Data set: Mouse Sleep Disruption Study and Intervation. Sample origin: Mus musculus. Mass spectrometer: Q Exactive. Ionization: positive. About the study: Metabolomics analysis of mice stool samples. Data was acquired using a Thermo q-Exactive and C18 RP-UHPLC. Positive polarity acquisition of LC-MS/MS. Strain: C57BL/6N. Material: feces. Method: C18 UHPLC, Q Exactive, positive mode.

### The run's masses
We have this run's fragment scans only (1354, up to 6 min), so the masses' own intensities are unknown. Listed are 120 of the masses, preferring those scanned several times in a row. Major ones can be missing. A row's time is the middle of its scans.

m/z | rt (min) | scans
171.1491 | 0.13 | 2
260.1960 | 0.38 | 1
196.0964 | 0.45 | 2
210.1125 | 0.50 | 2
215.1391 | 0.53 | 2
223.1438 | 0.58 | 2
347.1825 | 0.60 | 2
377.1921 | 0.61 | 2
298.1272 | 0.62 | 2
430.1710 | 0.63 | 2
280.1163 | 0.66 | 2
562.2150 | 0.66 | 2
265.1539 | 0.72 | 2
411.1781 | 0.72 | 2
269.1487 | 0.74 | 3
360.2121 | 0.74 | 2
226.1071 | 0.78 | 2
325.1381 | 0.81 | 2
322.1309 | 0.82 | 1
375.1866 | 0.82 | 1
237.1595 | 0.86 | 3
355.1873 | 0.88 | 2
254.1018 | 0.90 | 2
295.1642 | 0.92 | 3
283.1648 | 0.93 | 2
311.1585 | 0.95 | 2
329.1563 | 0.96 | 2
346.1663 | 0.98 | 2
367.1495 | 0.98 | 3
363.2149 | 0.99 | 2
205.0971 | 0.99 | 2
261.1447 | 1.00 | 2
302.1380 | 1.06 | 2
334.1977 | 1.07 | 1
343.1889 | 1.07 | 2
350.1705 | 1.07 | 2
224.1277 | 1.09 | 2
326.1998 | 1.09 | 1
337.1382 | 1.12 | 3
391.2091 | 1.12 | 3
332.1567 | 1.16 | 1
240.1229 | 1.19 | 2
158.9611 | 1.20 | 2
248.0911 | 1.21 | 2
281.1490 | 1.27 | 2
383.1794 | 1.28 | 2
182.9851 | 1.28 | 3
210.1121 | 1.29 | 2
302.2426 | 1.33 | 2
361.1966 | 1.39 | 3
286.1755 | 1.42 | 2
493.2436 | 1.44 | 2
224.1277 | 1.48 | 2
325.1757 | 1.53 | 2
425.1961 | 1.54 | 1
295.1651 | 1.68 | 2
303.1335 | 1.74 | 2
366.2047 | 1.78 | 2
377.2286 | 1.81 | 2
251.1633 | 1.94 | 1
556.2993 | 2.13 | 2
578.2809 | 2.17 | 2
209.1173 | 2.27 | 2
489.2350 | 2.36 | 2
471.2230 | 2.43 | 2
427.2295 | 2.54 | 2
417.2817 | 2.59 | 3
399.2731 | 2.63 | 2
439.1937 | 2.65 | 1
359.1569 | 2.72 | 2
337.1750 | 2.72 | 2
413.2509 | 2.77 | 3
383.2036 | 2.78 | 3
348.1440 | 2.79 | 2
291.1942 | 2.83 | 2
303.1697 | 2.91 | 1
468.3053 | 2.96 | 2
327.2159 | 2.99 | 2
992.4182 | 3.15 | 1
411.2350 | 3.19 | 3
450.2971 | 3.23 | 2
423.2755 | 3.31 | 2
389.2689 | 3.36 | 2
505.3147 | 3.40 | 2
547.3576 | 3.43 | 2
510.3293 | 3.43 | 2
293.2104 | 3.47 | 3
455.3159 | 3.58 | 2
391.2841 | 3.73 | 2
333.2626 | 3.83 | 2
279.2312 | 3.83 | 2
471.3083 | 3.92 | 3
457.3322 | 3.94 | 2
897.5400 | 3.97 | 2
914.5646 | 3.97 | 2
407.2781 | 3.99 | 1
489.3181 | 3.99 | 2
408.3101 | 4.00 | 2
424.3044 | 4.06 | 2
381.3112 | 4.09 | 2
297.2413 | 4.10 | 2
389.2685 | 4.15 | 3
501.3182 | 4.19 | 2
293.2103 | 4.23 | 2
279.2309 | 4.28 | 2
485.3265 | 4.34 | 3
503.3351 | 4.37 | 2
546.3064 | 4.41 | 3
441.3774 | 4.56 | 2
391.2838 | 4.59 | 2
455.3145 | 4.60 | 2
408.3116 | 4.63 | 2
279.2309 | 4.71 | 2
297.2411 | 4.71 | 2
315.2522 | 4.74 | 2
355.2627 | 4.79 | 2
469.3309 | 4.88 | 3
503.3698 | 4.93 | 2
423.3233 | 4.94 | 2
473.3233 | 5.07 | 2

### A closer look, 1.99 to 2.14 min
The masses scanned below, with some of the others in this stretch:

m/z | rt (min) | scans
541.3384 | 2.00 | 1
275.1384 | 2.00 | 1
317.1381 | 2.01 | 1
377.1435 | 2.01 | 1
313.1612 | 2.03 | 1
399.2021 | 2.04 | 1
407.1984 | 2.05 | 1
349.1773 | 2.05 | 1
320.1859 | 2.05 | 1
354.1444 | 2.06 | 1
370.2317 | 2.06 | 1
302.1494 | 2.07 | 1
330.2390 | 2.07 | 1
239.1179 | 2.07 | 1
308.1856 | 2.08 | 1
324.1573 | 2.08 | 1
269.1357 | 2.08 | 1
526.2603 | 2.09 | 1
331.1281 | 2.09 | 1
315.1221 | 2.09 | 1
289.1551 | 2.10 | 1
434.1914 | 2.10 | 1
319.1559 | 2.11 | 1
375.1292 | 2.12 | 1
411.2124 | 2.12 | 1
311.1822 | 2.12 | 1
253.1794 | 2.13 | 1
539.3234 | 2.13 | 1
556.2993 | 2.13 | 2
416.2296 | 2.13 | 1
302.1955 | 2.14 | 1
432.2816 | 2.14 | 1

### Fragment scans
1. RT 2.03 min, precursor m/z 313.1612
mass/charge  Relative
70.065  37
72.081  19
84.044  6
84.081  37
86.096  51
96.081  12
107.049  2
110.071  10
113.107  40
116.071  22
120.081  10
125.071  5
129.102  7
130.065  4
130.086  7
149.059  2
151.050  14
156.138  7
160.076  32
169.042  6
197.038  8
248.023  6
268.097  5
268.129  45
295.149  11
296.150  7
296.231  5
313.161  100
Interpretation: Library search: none. Tentative formulas, best first: C12H21N6O4+, score 0.75. Top candidate: [M+H]+ of C12H20N6O4. If C12H21N6O4+: assigned product ions: 156.138 C9H18NO+, 151.050 C7H7N2O2+, 130.065 C9H8N+, 129.102 C6H13N2O+, 125.071 C6H9N2O+, 120.081 C8H10N+, 116.071 C5H10NO2+, 113.107 C6H13N2+, 110.071 C5H8N3+, 107.049 C7H7O+, 96.081 C6H10N+, 86.096 C5H12N+, 84.081 C5H10N+, 84.044 C4H6NO+, 72.081 C4H10N+, 70.065 C4H8N+.

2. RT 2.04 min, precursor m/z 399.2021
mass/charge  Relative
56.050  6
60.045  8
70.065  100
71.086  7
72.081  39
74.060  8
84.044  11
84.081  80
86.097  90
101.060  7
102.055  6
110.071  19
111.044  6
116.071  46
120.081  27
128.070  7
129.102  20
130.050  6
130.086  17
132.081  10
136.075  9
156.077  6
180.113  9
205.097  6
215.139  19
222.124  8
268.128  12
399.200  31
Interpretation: Ion formula probably C21H27N4O4+. Another ion of the same compound would help confirm this.
Peak assignments: m/z 399.200 precursor; m/z 268.128 C12H18N3O4+; m/z 222.124 C11H16N3O2+; m/z 215.139 C10H19N2O3+; m/z 205.097 C11H13N2O2+; m/z 180.113 C9H14N3O+; m/z 156.077 C6H10N3O2+; m/z 136.075 C8H10NO+; m/z 132.081 C9H10N+; m/z 130.050 C5H8NO3+; m/z 129.102 C6H13N2O+; m/z 128.070 C6H10NO2+; m/z 120.081 C8H10N+; m/z 116.071 C5H10NO2+; m/z 111.044 C6H7O2+; m/z 110.071 C5H8N3+; m/z 102.055 C4H8NO2+; m/z 101.060 C5H9O2+; m/z 86.097 C5H12N+; m/z 84.081 C5H10N+; m/z 84.044 C4H6NO+; m/z 74.060 C3H8NO+; m/z 72.081 C4H10N+; m/z 71.086 C5H11+; m/z 70.065 C4H8N+; m/z 60.045 C2H6NO+; m/z 56.050 C3H6N+

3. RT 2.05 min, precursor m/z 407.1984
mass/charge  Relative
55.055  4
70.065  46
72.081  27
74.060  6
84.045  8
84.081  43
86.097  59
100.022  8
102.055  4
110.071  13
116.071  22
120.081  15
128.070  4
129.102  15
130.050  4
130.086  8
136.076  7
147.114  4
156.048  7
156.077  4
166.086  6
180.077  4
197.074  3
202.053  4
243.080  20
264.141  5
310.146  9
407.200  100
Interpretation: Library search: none. Tentative formulas, best first: C21H31N2O4S+, score 0.18. By mass alone: 130.050 C5H8NO3+, 120.081 C8H10N+, 116.071 C5H10NO2+, 102.055 C4H8NO2+, 86.097 C5H12N+, 84.081 C5H10N+, 84.045 C4H6NO+, 74.060 C3H8NO+, 72.081 C4H10N+, 70.065 C4H8N+, 55.055 C4H7+. Commonly read as 120.081 (phenylalanine immonium), 86.097 (leucine or isoleucine immonium), 84.081 (lysine or pipecolate immonium), though other structures fit.

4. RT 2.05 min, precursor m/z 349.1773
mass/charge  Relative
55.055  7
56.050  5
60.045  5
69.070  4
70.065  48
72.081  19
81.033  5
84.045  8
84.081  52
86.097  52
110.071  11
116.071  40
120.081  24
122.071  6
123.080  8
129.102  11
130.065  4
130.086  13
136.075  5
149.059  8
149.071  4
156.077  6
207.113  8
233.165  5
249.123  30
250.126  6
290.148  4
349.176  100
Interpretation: Composition C18H25N2O5+; not identified further. Class: Carboxylic acids and derivatives.
Peak assignments: m/z 349.176 precursor; m/z 249.123 C13H17N2O3+; m/z 233.165 C14H21N2O+; m/z 207.113 C11H15N2O2+; m/z 149.071 C8H9N2O+; m/z 149.059 C9H9O2+; m/z 136.075 C8H10NO+; m/z 130.065 C9H8N+; m/z 129.102 C6H13N2O+; m/z 123.080 C8H11O+; m/z 120.081 C8H10N+; m/z 116.071 C5H10NO2+; m/z 86.097 C5H12N+; m/z 84.081 C5H10N+; m/z 84.045 C4H6NO+; m/z 81.033 C5H5O+; m/z 72.081 C4H10N+; m/z 70.065 C4H8N+; m/z 69.070 C5H9+; m/z 60.045 C2H6NO+; m/z 56.050 C3H6N+; m/z 55.055 C4H7+

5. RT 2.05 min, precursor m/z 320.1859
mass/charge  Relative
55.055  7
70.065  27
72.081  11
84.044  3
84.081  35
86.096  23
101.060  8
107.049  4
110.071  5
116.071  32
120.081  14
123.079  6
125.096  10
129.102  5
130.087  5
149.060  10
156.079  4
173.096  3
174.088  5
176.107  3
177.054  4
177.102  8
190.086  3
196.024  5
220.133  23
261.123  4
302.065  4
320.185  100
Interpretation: Ion C18H26NO4+, likely [M+H]+ of C18H25NO4; structure open.
Peak assignments: m/z 320.185 precursor; m/z 220.133 C13H18NO2+; m/z 190.086 C11H12NO2+; m/z 177.054 C10H9O3+; m/z 176.107 C11H14NO+; m/z 173.096 C12H13O+; m/z 149.060 C9H9O2+; m/z 125.096 C8H13O+; m/z 120.081 C8H10N+; m/z 116.071 C5H10NO2+; m/z 107.049 C7H7O+; m/z 101.060 C5H9O2+; m/z 86.096 C5H12N+; m/z 84.081 C5H10N+; m/z 84.044 C4H6NO+; m/z 72.081 C4H10N+; m/z 70.065 C4H8N+; m/z 55.055 C4H7+

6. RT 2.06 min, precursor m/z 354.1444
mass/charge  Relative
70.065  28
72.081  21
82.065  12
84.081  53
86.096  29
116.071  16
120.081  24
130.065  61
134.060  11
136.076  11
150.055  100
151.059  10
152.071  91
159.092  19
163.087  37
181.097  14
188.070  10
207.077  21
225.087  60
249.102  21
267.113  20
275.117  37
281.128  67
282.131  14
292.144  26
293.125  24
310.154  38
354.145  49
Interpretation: Tentatively Cc1ncc(CO)c(C2NC(C(=O)O)Cc3c2[nH]c2ccccc32)c1O (C19H19N3O4, [M+H]+).
Candidates for C19H19N3O4 [M+H]+, with the chance of each: Cc1ncc(CO)c(C2NC(C(=O)O)Cc3c2[nH]c2ccccc32)c1O: 0.53; none of these: 0.47
Peak assignments: m/z 354.145 precursor; m/z 310.154 C18H20N3O2+; m/z 292.144 C18H18N3O+; m/z 281.128 C17H17N2O2+; m/z 275.117 C18H15N2O+; m/z 267.113 C16H15N2O2+; m/z 249.102 C16H13N2O+; m/z 225.087 C10H13N2O4+; m/z 207.077 C10H11N2O3+; m/z 188.070 C11H10NO2+; m/z 181.097 C9H13N2O2+; m/z 163.087 C9H11N2O+; m/z 159.092 C10H11N2+; m/z 152.071 C8H10NO2+; m/z 150.055 C8H8NO2+; m/z 136.076 C8H10NO+; m/z 134.060 C8H8NO+; m/z 130.065 C9H8N+; m/z 120.081 C8H10N+; m/z 116.071 C5H10NO2+; m/z 86.096 C5H12N+; m/z 84.081 C5H10N+; m/z 82.065 C5H8N+; m/z 72.081 C4H10N+; m/z 70.065 C4H8N+

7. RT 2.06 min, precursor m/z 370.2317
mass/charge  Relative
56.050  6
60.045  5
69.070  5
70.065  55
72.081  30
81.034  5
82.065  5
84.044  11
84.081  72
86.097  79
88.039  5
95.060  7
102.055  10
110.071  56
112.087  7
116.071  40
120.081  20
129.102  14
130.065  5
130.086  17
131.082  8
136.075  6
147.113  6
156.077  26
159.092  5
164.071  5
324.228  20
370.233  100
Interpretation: Ion formula probably C18H32N3O5+. A better scan would help confirm this.
Peak assignments: m/z 370.233 precursor; m/z 324.228 C17H30N3O3+; m/z 164.071 C9H10NO2+; m/z 159.092 C10H11N2+; m/z 156.077 C6H10N3O2+; m/z 147.113 C6H15N2O2+; m/z 136.075 C8H10NO+; m/z 131.082 C5H11N2O2+; m/z 130.065 C9H8N+; m/z 129.102 C6H13N2O+; m/z 120.081 C8H10N+; m/z 116.071 C5H10NO2+; m/z 112.087 C5H10N3+; m/z 110.071 C5H8N3+; m/z 102.055 C4H8NO2+; m/z 95.060 C5H7N2+; m/z 88.039 C3H6NO2+; m/z 86.097 C5H12N+; m/z 84.081 C5H10N+; m/z 84.044 C4H6NO+; m/z 82.065 C5H8N+; m/z 81.034 C5H5O+; m/z 72.081 C4H10N+; m/z 70.065 C4H8N+; m/z 69.070 C5H9+; m/z 60.045 C2H6NO+; m/z 56.050 C3H6N+

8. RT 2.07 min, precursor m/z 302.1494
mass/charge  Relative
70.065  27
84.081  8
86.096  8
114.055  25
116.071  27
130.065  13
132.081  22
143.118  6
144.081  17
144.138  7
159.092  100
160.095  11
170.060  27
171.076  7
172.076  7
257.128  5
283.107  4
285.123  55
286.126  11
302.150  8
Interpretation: Tentative: trp-pro (C16H19N3O3, [M+H]+), NC(Cc1c[nH]c2ccccc12)C(=O)N1CCCC1C(=O)O, or a close isomer. Compound class: Organic acids and derivatives / Carboxylic acids and derivatives.
Peak assignments: m/z 302.150 precursor; m/z 285.123 C16H17N2O3+; m/z 257.128 C15H17N2O2+; m/z 170.060 C11H8NO+; m/z 159.092 C10H11N2+; m/z 144.081 C10H10N+; m/z 132.081 C9H10N+

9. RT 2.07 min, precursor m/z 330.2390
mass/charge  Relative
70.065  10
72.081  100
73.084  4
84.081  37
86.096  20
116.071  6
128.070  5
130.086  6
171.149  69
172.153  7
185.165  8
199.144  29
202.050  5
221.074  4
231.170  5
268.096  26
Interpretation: Ion C16H32N3O4+, likely [M+H]+ of C16H31N3O4; structure open.
Candidates for C16H31N3O4 [M+H]+, with the chance of each: Val-Val-Leu, CC(C)CC(NC(=O)C(NC(=O)C(N)C(C)C)C(C)C)C(=O)O: 0.29; Val-Val-Ile, CCC(C)C(NC(=O)C(NC(=O)C(N)C(C)C)C(C)C)C(=O)O: 0.18; none of these: 0.53
Peak assignments: m/z 231.170 C11H23N2O3+; m/z 199.144 C10H19N2O2+; m/z 185.165 C10H21N2O+; m/z 171.149 C9H19N2O+; m/z 128.070 C6H10NO2+; m/z 116.071 C5H10NO2+; m/z 86.096 C5H12N+; m/z 84.081 C5H10N+; m/z 72.081 C4H10N+; m/z 70.065 C4H8N+

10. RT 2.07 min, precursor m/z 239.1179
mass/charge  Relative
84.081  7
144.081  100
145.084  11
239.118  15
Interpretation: Ion formula probably C15H15N2O+.
Candidates for C15H14N2O [M+H]+, with the chance of each: O=c1ccccn1CCc1c[nH]c2ccccc12 (in silico): 0.11; 1-[2-(1H-indol-3-yl)ethyl]pyrrole-2-carbaldehyde, O=Cc1cccn1CCc1c[nH]c2ccccc12: 0.05; none of these: 0.84
Peak assignments: m/z 239.118 precursor; m/z 144.081 C10H10N+; m/z 84.081 C5H10N+

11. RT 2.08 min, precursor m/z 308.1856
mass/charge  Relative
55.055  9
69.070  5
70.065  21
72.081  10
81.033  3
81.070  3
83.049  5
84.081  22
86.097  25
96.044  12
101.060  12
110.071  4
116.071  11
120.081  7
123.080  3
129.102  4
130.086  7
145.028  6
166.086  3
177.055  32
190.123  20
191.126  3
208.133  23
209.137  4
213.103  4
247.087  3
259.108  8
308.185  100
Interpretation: Ion formula probably C17H26NO4+.
Peak assignments: m/z 308.185 precursor; m/z 208.133 C12H18NO2+; m/z 190.123 C12H16NO+; m/z 177.055 C10H9O3+; m/z 166.086 C9H12NO2+; m/z 145.028 C9H5O2+; m/z 123.080 C8H11O+; m/z 120.081 C8H10N+; m/z 116.071 C5H10NO2+; m/z 101.060 C5H9O2+; m/z 96.044 C5H6NO+; m/z 86.097 C5H12N+; m/z 84.081 C5H10N+; m/z 83.049 C5H7O+; m/z 81.070 C6H9+; m/z 81.033 C5H5O+; m/z 72.081 C4H10N+; m/z 70.065 C4H8N+; m/z 69.070 C5H9+; m/z 55.055 C4H7+

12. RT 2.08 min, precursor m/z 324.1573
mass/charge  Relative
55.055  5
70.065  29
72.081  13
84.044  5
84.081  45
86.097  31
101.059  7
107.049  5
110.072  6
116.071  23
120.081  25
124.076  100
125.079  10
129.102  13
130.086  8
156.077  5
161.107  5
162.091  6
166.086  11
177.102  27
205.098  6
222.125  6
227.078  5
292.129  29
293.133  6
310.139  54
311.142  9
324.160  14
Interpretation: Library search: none. Formula: undetermined. By mass alone: 129.102 C6H13N2O+, 120.081 C8H10N+, 116.071 C5H10NO2+, 86.097 C5H12N+, 84.081 C5H10N+, 84.044 C4H6NO+, 72.081 C4H10N+, 70.065 C4H8N+. Commonly read as 120.081 (phenylalanine immonium), 86.097 (leucine or isoleucine immonium), 84.081 (lysine or pipecolate immonium), though other structures fit.

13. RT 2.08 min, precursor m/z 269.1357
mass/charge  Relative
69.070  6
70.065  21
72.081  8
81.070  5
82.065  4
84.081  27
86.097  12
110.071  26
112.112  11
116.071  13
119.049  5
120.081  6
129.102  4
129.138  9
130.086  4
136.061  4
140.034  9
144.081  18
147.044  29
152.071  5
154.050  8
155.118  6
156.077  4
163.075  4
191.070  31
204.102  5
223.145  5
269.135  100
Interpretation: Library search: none. Formula: undetermined. By mass alone: 144.081 C10H10N+, 129.138 C7H17N2+, 120.081 C8H10N+, 116.071 C5H10NO2+, 112.112 C7H14N+, 86.097 C5H12N+, 84.081 C5H10N+, 82.065 C5H8N+, 81.070 C6H9+, 72.081 C4H10N+, 70.065 C4H8N+, 69.070 C5H9+. Commonly read as 120.081 (phenylalanine immonium), 86.097 (leucine or isoleucine immonium), 84.081 (lysine or pipecolate immonium), though other structures fit.

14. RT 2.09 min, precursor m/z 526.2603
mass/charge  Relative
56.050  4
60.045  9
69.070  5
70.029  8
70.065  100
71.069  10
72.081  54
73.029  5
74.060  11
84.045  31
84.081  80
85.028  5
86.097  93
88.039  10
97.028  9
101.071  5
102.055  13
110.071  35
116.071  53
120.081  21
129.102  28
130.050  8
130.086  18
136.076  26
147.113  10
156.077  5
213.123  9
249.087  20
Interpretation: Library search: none. Formula: undetermined. By mass alone: 147.113 C6H15N2O2+, 130.050 C5H8NO3+, 120.081 C8H10N+, 116.071 C5H10NO2+, 102.055 C4H8NO2+, 101.071 C4H9N2O+, 88.039 C3H6NO2+, 86.097 C5H12N+, 84.081 C5H10N+, 84.045 C4H6NO+, 74.060 C3H8NO+, 72.081 C4H10N+, 70.065 C4H8N+, 70.029 C3H4NO+, 60.045 C2H6NO+. Commonly read as 120.081 (phenylalanine immonium), 86.097 (leucine or isoleucine immonium), 84.081 (lysine or pipecolate immonium), though other structures fit.

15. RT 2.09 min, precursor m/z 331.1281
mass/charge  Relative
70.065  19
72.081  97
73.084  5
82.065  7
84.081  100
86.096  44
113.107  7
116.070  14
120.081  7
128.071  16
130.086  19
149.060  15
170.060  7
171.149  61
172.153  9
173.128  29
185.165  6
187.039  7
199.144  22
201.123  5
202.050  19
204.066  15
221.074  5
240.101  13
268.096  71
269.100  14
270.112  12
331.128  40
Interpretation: Ion C17H19N2O5+; neutral C17H18N2O5, RDBE 10; structure open.
Peak assignments: m/z 331.128 precursor; m/z 270.112 C16H16NO3+; m/z 268.096 C16H14NO3+; m/z 240.101 C15H14NO2+; m/z 204.066 C11H10NO3+; m/z 202.050 C11H8NO3+; m/z 187.039 C11H7O3+; m/z 170.060 C11H8NO+; m/z 149.060 C9H9O2+; m/z 128.071 C6H10NO2+; m/z 120.081 C8H10N+; m/z 116.070 C5H10NO2+; m/z 113.107 C6H13N2+; m/z 86.096 C5H12N+; m/z 84.081 C5H10N+; m/z 82.065 C5H8N+; m/z 72.081 C4H10N+; m/z 70.065 C4H8N+

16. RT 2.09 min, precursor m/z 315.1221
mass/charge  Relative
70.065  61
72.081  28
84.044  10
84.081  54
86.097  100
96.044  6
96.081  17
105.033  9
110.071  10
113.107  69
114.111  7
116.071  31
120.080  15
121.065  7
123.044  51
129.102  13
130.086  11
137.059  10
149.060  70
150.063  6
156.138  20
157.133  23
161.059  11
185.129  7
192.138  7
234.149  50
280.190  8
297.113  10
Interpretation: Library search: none. Formula: undetermined. By mass alone: 156.138 C9H18NO+, 120.080 C8H10N+, 116.071 C5H10NO2+, 113.107 C6H13N2+, 96.081 C6H10N+, 86.097 C5H12N+, 84.081 C5H10N+, 84.044 C4H6NO+, 72.081 C4H10N+, 70.065 C4H8N+. Commonly read as 86.097 (leucine or isoleucine immonium), 84.081 (lysine or pipecolate immonium), 70.065 (proline immonium), though other structures fit.

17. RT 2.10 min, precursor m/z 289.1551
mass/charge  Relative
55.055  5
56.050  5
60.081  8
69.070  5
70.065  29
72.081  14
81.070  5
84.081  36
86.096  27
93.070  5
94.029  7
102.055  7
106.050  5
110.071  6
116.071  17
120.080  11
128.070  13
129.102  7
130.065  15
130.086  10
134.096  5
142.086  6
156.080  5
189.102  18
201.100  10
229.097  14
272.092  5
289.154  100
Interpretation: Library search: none. Tentative formulas, best first: C16H21N2O3+, score 0.27. By mass alone: 134.096 C9H12N+, 130.065 C9H8N+, 120.080 C8H10N+, 116.071 C5H10NO2+, 106.050 C3H8NO3+, 102.055 C4H8NO2+, 93.070 C7H9+, 86.096 C5H12N+, 84.081 C5H10N+, 81.070 C6H9+, 72.081 C4H10N+, 70.065 C4H8N+, 69.070 C5H9+, 60.081 C3H10N+, 56.050 C3H6N+, 55.055 C4H7+. Commonly read as 130.065 (indole methylene), 120.080 (phenylalanine immonium), 86.096 (leucine or isoleucine immonium), though other structures fit.

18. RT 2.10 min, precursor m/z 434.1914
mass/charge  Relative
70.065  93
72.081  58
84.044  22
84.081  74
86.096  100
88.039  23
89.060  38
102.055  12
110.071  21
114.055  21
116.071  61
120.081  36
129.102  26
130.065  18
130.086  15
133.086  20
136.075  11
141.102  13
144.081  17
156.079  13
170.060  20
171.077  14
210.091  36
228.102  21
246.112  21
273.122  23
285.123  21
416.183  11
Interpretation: Ion formula probably C21H28N3O7+.
Peak assignments: m/z 416.183 C21H26N3O6+; m/z 285.123 C16H17N2O3+; m/z 273.122 C15H17N2O3+; m/z 246.112 C14H16NO3+; m/z 228.102 C14H14NO2+; m/z 210.091 C14H12NO+; m/z 171.077 C7H11N2O3+; m/z 170.060 C11H8NO+; m/z 144.081 C10H10N+; m/z 141.102 C7H13N2O+; m/z 136.075 C8H10NO+; m/z 133.086 C6H13O3+; m/z 130.065 C9H8N+; m/z 129.102 C6H13N2O+; m/z 120.081 C8H10N+; m/z 116.071 C5H10NO2+; m/z 114.055 C5H8NO2+; m/z 110.071 C5H8N3+; m/z 102.055 C4H8NO2+; m/z 89.060 C4H9O2+; m/z 88.039 C3H6NO2+; m/z 86.096 C5H12N+; m/z 84.081 C5H10N+; m/z 84.044 C4H6NO+; m/z 72.081 C4H10N+; m/z 70.065 C4H8N+

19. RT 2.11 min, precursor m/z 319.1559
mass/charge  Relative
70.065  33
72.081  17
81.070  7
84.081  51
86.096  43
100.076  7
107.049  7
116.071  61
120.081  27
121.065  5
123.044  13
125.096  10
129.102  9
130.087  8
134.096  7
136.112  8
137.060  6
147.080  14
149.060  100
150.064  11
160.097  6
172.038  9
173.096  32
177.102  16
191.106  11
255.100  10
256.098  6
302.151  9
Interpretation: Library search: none. Formula: undetermined. By mass alone: 136.112 C9H14N+, 134.096 C9H12N+, 125.096 C8H13O+, 120.081 C8H10N+, 116.071 C5H10NO2+, 86.096 C5H12N+, 84.081 C5H10N+, 81.070 C6H9+, 72.081 C4H10N+, 70.065 C4H8N+. Commonly read as 120.081 (phenylalanine immonium), 86.096 (leucine or isoleucine immonium), 84.081 (lysine or pipecolate immonium), though other structures fit.

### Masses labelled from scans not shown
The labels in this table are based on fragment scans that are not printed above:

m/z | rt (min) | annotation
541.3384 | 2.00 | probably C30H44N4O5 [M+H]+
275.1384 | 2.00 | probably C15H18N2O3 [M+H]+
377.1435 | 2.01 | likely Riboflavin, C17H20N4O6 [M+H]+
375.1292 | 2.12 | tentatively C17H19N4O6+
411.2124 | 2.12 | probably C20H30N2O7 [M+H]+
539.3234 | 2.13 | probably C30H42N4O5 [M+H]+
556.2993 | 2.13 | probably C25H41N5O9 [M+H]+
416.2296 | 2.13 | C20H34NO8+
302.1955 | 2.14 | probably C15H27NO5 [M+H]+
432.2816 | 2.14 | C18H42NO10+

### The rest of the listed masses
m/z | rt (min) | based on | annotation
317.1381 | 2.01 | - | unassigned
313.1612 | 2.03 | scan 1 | unassigned
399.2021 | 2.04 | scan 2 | tentatively C21H27N4O4+
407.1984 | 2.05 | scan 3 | unassigned
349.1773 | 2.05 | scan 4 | C18H25N2O5+
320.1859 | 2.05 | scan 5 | probably C18H25NO4 [M+H]+
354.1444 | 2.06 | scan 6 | tentatively Cc1ncc(CO)c(C2NC(C(=O)O)Cc3c2[nH]c2ccccc32)c1O, C19H19N3O4 [M+H]+
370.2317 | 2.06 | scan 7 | tentatively C18H32N3O5+
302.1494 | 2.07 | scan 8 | tentatively trp-pro or an isomer, C16H19N3O3 [M+H]+
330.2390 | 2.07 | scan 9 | probably C16H31N3O4 [M+H]+
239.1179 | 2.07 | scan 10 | tentatively C15H15N2O+
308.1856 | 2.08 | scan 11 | tentatively C17H26NO4+
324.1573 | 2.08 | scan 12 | unassigned
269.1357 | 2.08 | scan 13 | unassigned
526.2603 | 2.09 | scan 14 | unassigned
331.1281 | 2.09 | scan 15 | C17H19N2O5+
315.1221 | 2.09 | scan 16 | unassigned
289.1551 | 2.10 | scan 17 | unassigned
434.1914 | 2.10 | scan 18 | tentatively C21H28N3O7+
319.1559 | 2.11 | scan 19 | unassigned
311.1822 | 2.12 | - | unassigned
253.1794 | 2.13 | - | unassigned